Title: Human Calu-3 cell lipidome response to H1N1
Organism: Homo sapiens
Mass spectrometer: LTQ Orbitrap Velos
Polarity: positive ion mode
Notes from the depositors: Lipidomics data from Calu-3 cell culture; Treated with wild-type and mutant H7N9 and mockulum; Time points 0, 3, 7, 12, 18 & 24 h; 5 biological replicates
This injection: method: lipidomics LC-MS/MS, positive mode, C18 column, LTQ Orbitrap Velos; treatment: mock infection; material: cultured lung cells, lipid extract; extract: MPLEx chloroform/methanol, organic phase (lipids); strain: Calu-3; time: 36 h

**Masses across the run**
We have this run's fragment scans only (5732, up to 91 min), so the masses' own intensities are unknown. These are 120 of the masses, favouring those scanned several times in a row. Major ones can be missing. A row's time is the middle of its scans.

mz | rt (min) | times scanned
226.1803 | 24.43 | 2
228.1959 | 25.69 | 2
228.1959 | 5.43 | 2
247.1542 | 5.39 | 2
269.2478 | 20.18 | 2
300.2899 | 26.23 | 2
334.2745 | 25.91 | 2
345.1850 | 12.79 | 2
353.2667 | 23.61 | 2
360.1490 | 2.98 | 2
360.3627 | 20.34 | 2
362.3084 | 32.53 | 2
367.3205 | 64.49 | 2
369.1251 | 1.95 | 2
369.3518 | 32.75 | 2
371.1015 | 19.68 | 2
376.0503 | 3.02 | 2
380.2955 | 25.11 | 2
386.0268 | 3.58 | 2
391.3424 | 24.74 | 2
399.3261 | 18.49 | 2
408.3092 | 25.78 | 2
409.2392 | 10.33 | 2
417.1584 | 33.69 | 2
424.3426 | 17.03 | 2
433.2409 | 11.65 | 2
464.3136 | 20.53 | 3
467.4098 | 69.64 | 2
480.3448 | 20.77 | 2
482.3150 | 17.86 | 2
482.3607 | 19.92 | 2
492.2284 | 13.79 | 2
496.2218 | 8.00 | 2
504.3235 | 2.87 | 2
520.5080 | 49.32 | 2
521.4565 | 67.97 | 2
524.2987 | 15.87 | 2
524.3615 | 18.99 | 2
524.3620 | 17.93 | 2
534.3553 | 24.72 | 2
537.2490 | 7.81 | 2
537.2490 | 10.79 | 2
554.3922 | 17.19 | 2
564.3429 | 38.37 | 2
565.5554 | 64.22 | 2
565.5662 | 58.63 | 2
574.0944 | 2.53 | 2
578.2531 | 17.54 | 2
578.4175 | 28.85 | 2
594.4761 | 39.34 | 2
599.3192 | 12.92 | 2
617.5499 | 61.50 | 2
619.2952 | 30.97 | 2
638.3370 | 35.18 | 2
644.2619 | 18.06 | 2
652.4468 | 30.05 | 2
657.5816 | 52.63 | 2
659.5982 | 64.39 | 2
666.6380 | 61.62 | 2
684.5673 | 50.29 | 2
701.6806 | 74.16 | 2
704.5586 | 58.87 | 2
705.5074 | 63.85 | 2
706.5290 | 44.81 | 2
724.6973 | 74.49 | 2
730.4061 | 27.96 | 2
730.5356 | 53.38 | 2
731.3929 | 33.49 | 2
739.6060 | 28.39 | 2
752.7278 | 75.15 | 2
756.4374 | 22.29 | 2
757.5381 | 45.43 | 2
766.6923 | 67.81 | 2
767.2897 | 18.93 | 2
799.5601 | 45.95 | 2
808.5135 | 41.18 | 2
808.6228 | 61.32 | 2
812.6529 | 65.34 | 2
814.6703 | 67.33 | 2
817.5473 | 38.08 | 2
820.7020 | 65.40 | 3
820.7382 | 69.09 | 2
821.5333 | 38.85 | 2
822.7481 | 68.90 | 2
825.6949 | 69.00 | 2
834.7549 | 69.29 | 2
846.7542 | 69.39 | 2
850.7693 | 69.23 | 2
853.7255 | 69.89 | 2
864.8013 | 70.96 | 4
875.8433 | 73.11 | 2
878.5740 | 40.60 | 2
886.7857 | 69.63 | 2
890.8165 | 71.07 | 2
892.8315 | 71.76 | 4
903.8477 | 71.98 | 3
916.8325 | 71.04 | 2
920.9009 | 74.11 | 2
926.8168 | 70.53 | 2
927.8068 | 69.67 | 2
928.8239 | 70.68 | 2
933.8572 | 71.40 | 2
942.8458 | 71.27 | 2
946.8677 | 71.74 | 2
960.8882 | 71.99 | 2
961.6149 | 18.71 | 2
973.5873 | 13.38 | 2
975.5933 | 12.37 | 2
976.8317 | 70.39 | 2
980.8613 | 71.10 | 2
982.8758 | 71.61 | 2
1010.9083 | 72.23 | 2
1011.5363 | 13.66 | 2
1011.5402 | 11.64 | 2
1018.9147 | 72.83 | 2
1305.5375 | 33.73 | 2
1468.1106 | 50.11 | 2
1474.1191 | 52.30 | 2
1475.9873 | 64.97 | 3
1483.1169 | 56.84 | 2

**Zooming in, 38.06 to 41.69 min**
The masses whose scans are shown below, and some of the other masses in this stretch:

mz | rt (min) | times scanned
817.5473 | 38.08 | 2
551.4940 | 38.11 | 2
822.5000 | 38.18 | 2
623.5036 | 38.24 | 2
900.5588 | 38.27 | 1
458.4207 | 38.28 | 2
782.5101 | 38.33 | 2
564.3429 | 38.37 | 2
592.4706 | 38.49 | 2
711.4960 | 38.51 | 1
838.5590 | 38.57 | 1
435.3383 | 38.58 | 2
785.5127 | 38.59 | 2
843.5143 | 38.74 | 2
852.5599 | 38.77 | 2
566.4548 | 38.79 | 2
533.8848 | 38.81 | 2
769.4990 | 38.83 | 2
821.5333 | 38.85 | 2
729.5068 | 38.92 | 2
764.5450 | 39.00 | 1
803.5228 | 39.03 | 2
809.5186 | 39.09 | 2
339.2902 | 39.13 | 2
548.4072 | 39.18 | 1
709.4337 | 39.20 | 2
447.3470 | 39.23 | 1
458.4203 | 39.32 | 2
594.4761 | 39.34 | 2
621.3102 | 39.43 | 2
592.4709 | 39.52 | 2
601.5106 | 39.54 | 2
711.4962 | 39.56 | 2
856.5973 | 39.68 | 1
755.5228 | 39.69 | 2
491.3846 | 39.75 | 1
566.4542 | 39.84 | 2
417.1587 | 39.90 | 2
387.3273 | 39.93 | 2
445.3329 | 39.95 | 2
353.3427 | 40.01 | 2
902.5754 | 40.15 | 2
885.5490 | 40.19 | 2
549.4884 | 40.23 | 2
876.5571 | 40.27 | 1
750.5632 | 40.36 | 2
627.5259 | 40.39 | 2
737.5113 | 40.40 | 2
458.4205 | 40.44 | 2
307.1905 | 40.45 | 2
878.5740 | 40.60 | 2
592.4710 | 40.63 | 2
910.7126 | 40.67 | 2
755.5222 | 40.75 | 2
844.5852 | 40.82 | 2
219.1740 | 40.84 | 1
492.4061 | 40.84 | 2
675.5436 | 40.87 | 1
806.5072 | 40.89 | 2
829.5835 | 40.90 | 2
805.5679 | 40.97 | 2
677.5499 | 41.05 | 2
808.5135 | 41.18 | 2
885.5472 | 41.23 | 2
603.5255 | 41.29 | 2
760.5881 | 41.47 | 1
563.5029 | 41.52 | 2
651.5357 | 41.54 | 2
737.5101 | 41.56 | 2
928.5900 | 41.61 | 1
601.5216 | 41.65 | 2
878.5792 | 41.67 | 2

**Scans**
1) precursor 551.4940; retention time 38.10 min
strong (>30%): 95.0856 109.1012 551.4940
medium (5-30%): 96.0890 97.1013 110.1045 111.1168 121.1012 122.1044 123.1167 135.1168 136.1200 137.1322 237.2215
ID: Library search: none. No confident formula. By mass alone: 137.1322 C10H17+, 135.1168 C10H15+, 123.1167 C9H15+, 121.1012 C9H13+, 111.1168 C8H15+, 109.1012 C8H13+, 97.1013 C7H13+, 95.0856 C7H11+.

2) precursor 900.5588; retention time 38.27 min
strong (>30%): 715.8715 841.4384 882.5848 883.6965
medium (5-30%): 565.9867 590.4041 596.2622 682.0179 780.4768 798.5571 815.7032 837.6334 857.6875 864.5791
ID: Best ion formula, uncertain: C47H83NO13P+. Another ion of the same compound would help confirm this.

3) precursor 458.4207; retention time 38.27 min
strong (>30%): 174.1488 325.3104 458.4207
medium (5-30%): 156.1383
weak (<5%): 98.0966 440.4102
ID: Likely formula C27H55NO4 ([M+H]+, ion C27H56NO4+). (p = 0.94). Class: Fatty Acyls.
Chance of each structure for C27H55NO4 [M+H]+: CCCCCCCCCCCCCCCCCC(=O)OC(C)CN(CC(C)O)CC(C)O (in silico): 0.10; other: 0.90
Fragment ions: m/z 458.4207 precursor; m/z 440.4102 C27H54NO3+ (loss of H2O); m/z 325.3104 C21H41O2+; m/z 174.1488 C9H20NO2+; m/z 156.1383 C9H18NO+; m/z 98.0966 C6H12N+

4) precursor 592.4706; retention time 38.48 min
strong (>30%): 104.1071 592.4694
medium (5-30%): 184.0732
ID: [M+H]+ of LPC O-24:1, C32H66NO6P. (p = 0.94).
Fragment ions: m/z 592.4694 precursor; m/z 184.0732 C5H15NO4P+; m/z 104.1071 C5H14NO+

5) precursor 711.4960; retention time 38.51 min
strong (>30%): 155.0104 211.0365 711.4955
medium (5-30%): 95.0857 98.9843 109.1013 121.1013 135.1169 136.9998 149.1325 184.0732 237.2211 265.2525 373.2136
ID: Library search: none. Ranked ion formulas (unconfirmed): C40H72O8P+, score 0.64. The first would be C40H71O8P as [M+H]+. If C40H72O8P+: assigned product ions: 373.2136 C19H34O5P+, 265.2525 C18H33O+, 237.2211 C16H29O+, 211.0365 C6H12O6P+, 155.0104 C3H8O5P+, 149.1325 C11H17+, 136.9998 C3H6O4P+, 135.1169 C10H15+, 121.1013 C9H13+, 109.1013 C8H13+, 98.9843 H4O4P+, 95.0857 C7H11+.

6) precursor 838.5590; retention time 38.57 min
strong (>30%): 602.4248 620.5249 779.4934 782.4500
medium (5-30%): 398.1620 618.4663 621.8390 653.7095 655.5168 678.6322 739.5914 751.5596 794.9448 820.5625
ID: Best ion formula, uncertain: C46H81NO10P+. A better scan would help confirm this.

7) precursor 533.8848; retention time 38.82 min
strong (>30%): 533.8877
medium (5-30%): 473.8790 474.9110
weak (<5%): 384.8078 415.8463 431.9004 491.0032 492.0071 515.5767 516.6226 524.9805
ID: Reads as inorganic or metal-containing ion. (p = 0.65)

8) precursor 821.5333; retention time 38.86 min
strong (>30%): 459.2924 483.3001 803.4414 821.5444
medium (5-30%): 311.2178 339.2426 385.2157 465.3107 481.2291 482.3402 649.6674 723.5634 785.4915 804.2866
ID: Best ion formula, uncertain: C46H78O10P+. A better scan would help confirm this.

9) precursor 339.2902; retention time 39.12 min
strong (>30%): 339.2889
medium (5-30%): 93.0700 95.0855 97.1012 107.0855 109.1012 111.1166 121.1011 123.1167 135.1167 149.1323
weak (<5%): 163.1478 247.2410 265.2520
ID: The ion is C21H39O3+. (p = 1.00).
Fragment ions: m/z 339.2889 precursor; m/z 265.2520 C18H33O+ (loss of C3H6O2); m/z 247.2410 C18H31+ (loss of C3H8O3); m/z 163.1478 C12H19+; m/z 149.1323 C11H17+; m/z 135.1167 C10H15+; m/z 123.1167 C9H15+; m/z 121.1011 C9H13+; m/z 111.1166 C8H15+; m/z 109.1012 C8H13+; m/z 107.0855 C8H11+; m/z 97.1012 C7H13+; m/z 95.0855 C7H11+; m/z 93.0700 C7H9+

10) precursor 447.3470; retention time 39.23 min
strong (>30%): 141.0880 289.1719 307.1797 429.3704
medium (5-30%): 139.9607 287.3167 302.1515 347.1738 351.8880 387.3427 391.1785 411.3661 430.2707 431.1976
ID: Best ion formula, uncertain: C28H47O4+. Much of the strong signal is not assigned to this ion.

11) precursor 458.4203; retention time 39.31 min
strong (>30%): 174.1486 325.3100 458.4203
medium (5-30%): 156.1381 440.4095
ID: The ion is C27H56NO4+. (p = 0.99). Class: Fatty Acyls.
Fragment ions: m/z 458.4203 precursor; m/z 440.4095 C27H54NO3+ (loss of H2O); m/z 325.3100 C21H41O2+; m/z 174.1486 C9H20NO2+; m/z 156.1381 C9H18NO+

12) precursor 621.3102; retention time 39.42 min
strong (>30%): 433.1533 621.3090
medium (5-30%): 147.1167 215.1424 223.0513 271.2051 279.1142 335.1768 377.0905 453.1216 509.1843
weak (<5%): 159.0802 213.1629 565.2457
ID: Likely formula C33H50O7P2 ([M+H]+, ion C33H51O7P2+). (p = 0.96).
Fragment ions: m/z 621.3090 precursor; m/z 565.2457 C29H43O7P2+ (loss of C4H8); m/z 509.1843 C25H35O7P2+; m/z 453.1216 C21H27O7P2+; m/z 433.1533 C19H31O7P2+; m/z 377.0905 C15H23O7P2+; m/z 335.1768 C19H28O3P+; m/z 279.1142 C15H20O3P+; m/z 271.2051 C19H27O+; m/z 223.0513 C11H12O3P+; m/z 215.1424 C15H19O+; m/z 213.1629 C16H21+; m/z 159.0802 C11H11O+; m/z 147.1167 C11H15+

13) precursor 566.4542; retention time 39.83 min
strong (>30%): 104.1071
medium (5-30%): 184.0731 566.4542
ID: The ion is C30H65NO6P+. (p = 1.00).
Fragment ions: m/z 566.4542 precursor; m/z 184.0731 C5H15NO4P+; m/z 104.1071 C5H14NO+

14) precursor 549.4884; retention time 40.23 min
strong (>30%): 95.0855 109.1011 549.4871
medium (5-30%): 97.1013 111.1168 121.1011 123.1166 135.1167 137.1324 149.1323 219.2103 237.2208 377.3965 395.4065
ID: Likely formula C35H66O5 ([M+H-H2O]+, ion C35H65O4+). (p = 0.90).
Fragment ions: m/z 549.4871 precursor; m/z 237.2208 C16H29O+; m/z 219.2103 C16H27+; m/z 149.1323 C11H17+; m/z 137.1324 C10H17+; m/z 135.1167 C10H15+; m/z 123.1166 C9H15+; m/z 121.1011 C9H13+; m/z 111.1168 C8H15+; m/z 109.1011 C8H13+; m/z 97.1013 C7H13+; m/z 95.0855 C7H11+

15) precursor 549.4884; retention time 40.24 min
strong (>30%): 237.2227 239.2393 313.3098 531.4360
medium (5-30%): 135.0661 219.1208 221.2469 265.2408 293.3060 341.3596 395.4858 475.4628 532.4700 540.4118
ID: Best ion formula, uncertain: C35H65O4+.

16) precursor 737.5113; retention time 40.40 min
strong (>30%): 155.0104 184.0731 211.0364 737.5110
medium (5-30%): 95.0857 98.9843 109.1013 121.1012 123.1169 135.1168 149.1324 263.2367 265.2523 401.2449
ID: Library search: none. Ranked ion formulas (unconfirmed): C42H74O8P+, score 0.60. The first would be C42H73O8P as [M+H]+. If C42H74O8P+: fragments: 401.2449 C21H38O5P+, 265.2523 C18H33O+, 263.2367 C18H31O+, 211.0364 C6H12O6P+, 155.0104 C3H8O5P+, 149.1324 C11H17+, 135.1168 C10H15+, 123.1169 C9H15+, 121.1012 C9H13+, 109.1013 C8H13+, 98.9843 H4O4P+, 95.0857 C7H11+.

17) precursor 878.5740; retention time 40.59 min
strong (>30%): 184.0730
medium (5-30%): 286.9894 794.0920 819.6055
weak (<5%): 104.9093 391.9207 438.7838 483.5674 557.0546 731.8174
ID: phosphatidylcholine; PC 44:12; C52H80NO8P; [M+H]+.
Fragment ions: m/z 184.0730 C5H15NO4P+

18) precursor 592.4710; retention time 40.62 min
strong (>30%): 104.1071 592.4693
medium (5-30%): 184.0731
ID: [M+H]+ of LPC O-24:1, C32H66NO6P. (p = 0.94).
Fragment ions: m/z 592.4693 precursor; m/z 184.0731 C5H15NO4P+; m/z 104.1071 C5H14NO+

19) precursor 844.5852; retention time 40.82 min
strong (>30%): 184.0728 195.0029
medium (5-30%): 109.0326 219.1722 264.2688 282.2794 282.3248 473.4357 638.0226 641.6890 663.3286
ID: Precursor ion composition C49H83NO8P+; no structure assigned.
Fragment ions: m/z 473.4357 C32H57O2+; m/z 282.2794 C18H36NO+; m/z 264.2688 C18H34N+; m/z 184.0728 C5H15NO4P+

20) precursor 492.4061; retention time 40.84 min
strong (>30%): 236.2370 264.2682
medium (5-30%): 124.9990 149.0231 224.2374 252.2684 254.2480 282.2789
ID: Best ion formula, uncertain: C30H54NO4+. (p = 0.57).
Fragment ions: m/z 282.2789 C18H36NO+; m/z 264.2682 C18H34N+; m/z 254.2480 C16H32NO+; m/z 252.2684 C17H34N+; m/z 236.2370 C16H30N+; m/z 224.2374 C15H30N+; m/z 149.0231 C8H5O3+

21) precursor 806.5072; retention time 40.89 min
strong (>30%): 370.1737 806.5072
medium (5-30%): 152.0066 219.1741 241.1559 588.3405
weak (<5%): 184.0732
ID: Tentatively CC(C)Cc1cc(Cn2c(=O)n(Cc3cc(CC(C)C)c(O)c(C(C)(C)C)c3)c(=O)n(Cc3cc(CC(C)C)c(O)c(C(C)(C)C)c3)c2=O)cc(C(C)(C)C)c1O or a related isomer (C48H69N3O6, [M+Na]+). (p = 0.51).
Fragment ions: m/z 806.5072 precursor; m/z 370.1737 C18H25N3NaO4+; m/z 241.1559 C15H22NaO+; m/z 219.1741 C15H23O+; m/z 152.0066 C3H3N3NaO3+

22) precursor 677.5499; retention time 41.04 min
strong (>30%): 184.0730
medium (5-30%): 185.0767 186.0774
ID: Best ion formula, uncertain: C37H76N2O6P+. What was isolated is the M+2 isotope of that ion. (p = 0.60)

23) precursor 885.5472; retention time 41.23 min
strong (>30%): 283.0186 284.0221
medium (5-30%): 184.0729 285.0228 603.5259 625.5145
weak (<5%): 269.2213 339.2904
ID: Best ion formula, uncertain: C47H82O13P+.

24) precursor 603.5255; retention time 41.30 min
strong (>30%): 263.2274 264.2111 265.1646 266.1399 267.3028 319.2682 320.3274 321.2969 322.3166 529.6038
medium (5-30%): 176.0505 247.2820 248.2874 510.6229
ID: Best ion formula, uncertain: C39H69O4+. What was isolated is the M+2 isotope of that ion.

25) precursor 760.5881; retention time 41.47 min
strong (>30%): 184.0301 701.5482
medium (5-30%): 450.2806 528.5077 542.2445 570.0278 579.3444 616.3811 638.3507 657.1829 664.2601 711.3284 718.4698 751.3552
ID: Best ion formula, uncertain: C42H83NO8P+. A better scan would help confirm this.

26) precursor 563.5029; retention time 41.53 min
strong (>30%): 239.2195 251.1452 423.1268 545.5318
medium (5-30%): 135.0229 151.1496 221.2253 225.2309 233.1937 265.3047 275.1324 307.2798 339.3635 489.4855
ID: The ion is C36H67O4+. A better scan would help confirm this.

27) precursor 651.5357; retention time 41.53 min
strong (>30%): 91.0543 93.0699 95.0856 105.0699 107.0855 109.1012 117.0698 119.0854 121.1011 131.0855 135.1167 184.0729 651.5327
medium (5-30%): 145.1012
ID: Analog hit: DG 36:6 | [M+H-H2O]+ | delta +56.0626 | +C4H8. (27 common, 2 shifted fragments) Ion formula C43H71O4+. The link is tentative.
Fragment ions: m/z 651.5327 precursor; m/z 145.1012 C11H13+; m/z 135.1167 C10H15+; m/z 131.0855 C10H11+; m/z 121.1011 C9H13+; m/z 119.0854 C9H11+; m/z 117.0698 C9H9+; m/z 109.1012 C8H13+; m/z 107.0855 C8H11+; m/z 105.0699 C8H9+; m/z 95.0856 C7H11+; m/z 93.0699 C7H9+; m/z 91.0543 C7H7+

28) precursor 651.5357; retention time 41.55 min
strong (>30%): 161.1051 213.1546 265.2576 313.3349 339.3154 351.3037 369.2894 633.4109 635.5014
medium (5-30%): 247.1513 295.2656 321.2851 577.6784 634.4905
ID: Best ion formula, uncertain: C43H71O4+. A better scan would help confirm this.

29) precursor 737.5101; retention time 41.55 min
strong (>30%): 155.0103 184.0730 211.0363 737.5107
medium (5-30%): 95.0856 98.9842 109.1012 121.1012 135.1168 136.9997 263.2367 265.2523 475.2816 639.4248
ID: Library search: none. No confident formula. By mass alone: 135.1168 C10H15+, 121.1012 C9H13+, 109.1012 C8H13+, 95.0856 C7H11+.

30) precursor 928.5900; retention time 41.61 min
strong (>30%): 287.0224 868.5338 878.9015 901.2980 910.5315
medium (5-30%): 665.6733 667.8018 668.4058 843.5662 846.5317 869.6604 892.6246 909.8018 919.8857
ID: Best ion formula, uncertain: C49H87NO13P+.

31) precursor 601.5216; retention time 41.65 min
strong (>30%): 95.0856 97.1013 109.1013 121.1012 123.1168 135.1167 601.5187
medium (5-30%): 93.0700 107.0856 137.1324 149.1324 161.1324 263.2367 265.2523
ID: Likely formula C39H70O5 ([M+H-H2O]+, ion C39H69O4+). (p = 0.84).
Fragment ions: m/z 601.5187 precursor; m/z 265.2523 C18H33O+; m/z 263.2367 C18H31O+; m/z 161.1324 C12H17+; m/z 149.1324 C11H17+; m/z 137.1324 C10H17+; m/z 135.1167 C10H15+; m/z 123.1168 C9H15+; m/z 121.1012 C9H13+; m/z 109.1013 C8H13+; m/z 107.0856 C8H11+; m/z 97.1013 C7H13+; m/z 95.0856 C7H11+; m/z 93.0700 C7H9+

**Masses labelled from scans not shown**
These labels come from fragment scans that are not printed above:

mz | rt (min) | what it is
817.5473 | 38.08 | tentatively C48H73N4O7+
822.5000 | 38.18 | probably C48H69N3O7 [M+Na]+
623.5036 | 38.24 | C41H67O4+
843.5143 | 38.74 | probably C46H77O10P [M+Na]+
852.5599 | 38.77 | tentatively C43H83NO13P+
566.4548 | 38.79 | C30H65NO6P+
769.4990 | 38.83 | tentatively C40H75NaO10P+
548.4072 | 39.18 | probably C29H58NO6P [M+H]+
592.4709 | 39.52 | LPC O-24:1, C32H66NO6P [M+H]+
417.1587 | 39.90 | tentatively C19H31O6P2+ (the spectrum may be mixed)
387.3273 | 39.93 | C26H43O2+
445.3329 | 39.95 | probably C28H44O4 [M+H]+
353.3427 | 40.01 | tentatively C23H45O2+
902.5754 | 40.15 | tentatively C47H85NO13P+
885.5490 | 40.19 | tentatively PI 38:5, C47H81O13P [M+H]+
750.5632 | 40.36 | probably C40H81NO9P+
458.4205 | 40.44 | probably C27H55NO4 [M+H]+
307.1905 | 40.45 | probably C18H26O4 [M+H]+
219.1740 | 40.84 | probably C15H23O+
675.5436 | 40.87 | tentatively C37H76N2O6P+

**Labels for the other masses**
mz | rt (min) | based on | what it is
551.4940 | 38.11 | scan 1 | no label
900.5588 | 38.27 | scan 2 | tentatively C47H83NO13P+
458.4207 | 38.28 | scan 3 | probably C27H55NO4 [M+H]+
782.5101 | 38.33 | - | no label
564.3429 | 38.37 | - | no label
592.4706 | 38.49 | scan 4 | LPC O-24:1, C32H66NO6P [M+H]+
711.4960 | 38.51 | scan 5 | no label
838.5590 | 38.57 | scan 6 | tentatively C46H81NO10P+
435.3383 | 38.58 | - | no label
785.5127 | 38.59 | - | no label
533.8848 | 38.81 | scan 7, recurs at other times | probably an inorganic or metal-containing ion (perhaps background, or a peak's tail)
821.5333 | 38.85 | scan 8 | tentatively C46H78O10P+
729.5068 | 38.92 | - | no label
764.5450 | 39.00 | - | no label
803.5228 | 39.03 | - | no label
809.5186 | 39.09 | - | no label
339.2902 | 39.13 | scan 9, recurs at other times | C21H39O3+ (perhaps background, or a peak's tail)
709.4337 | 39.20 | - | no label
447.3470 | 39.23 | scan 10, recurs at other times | tentatively C28H47O4+ (the spectrum may be mixed) (perhaps background, or a peak's tail)
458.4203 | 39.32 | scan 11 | C27H56NO4+
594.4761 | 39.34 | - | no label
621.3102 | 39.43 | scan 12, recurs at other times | probably C33H50O7P2 [M+H]+ (perhaps background, or a peak's tail)
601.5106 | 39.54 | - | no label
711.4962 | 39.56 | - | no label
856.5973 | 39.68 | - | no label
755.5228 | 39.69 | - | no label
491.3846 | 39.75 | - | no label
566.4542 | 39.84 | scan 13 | C30H65NO6P+
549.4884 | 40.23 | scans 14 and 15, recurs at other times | probably C35H66O5 [M+H-H2O]+ (perhaps background, or a peak's tail)
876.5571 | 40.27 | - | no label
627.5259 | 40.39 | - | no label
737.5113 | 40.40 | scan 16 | no label
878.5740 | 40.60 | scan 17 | PC 44:12, C52H80NO8P [M+H]+
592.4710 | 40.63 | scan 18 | LPC O-24:1, C32H66NO6P [M+H]+
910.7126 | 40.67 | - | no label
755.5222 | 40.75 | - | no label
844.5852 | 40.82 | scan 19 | C49H83NO8P+
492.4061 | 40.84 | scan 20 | tentatively C30H54NO4+
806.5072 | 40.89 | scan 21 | tentatively CC(C)Cc1cc(Cn2c(=O)n(Cc3cc(CC(C)C)c(O)c(C(C)(C)C)c3)c(=O)n(Cc3cc(CC(C)C)c(O)c(C(C)(C)C)c3)c2=O)cc(C(C)(C)C)c1O or an isomer, C48H69N3O6 [M+Na]+, usually a lab contaminant
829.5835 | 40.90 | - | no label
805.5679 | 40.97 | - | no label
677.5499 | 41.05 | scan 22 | perhaps an isotope peak of C37H76N2O6P+
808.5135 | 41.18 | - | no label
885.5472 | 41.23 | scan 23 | tentatively C47H82O13P+
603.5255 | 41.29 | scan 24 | perhaps an isotope peak of C39H69O4+
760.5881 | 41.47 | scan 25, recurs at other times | tentatively C42H83NO8P+ (perhaps background, or a peak's tail)
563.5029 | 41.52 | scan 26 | probably C36H67O4+
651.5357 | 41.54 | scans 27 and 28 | C43H71O4+
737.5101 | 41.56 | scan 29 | no label
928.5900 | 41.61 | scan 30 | tentatively C49H87NO13P+
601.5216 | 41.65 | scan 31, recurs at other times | probably C39H70O5 [M+H-H2O]+ (perhaps background, or a peak's tail)
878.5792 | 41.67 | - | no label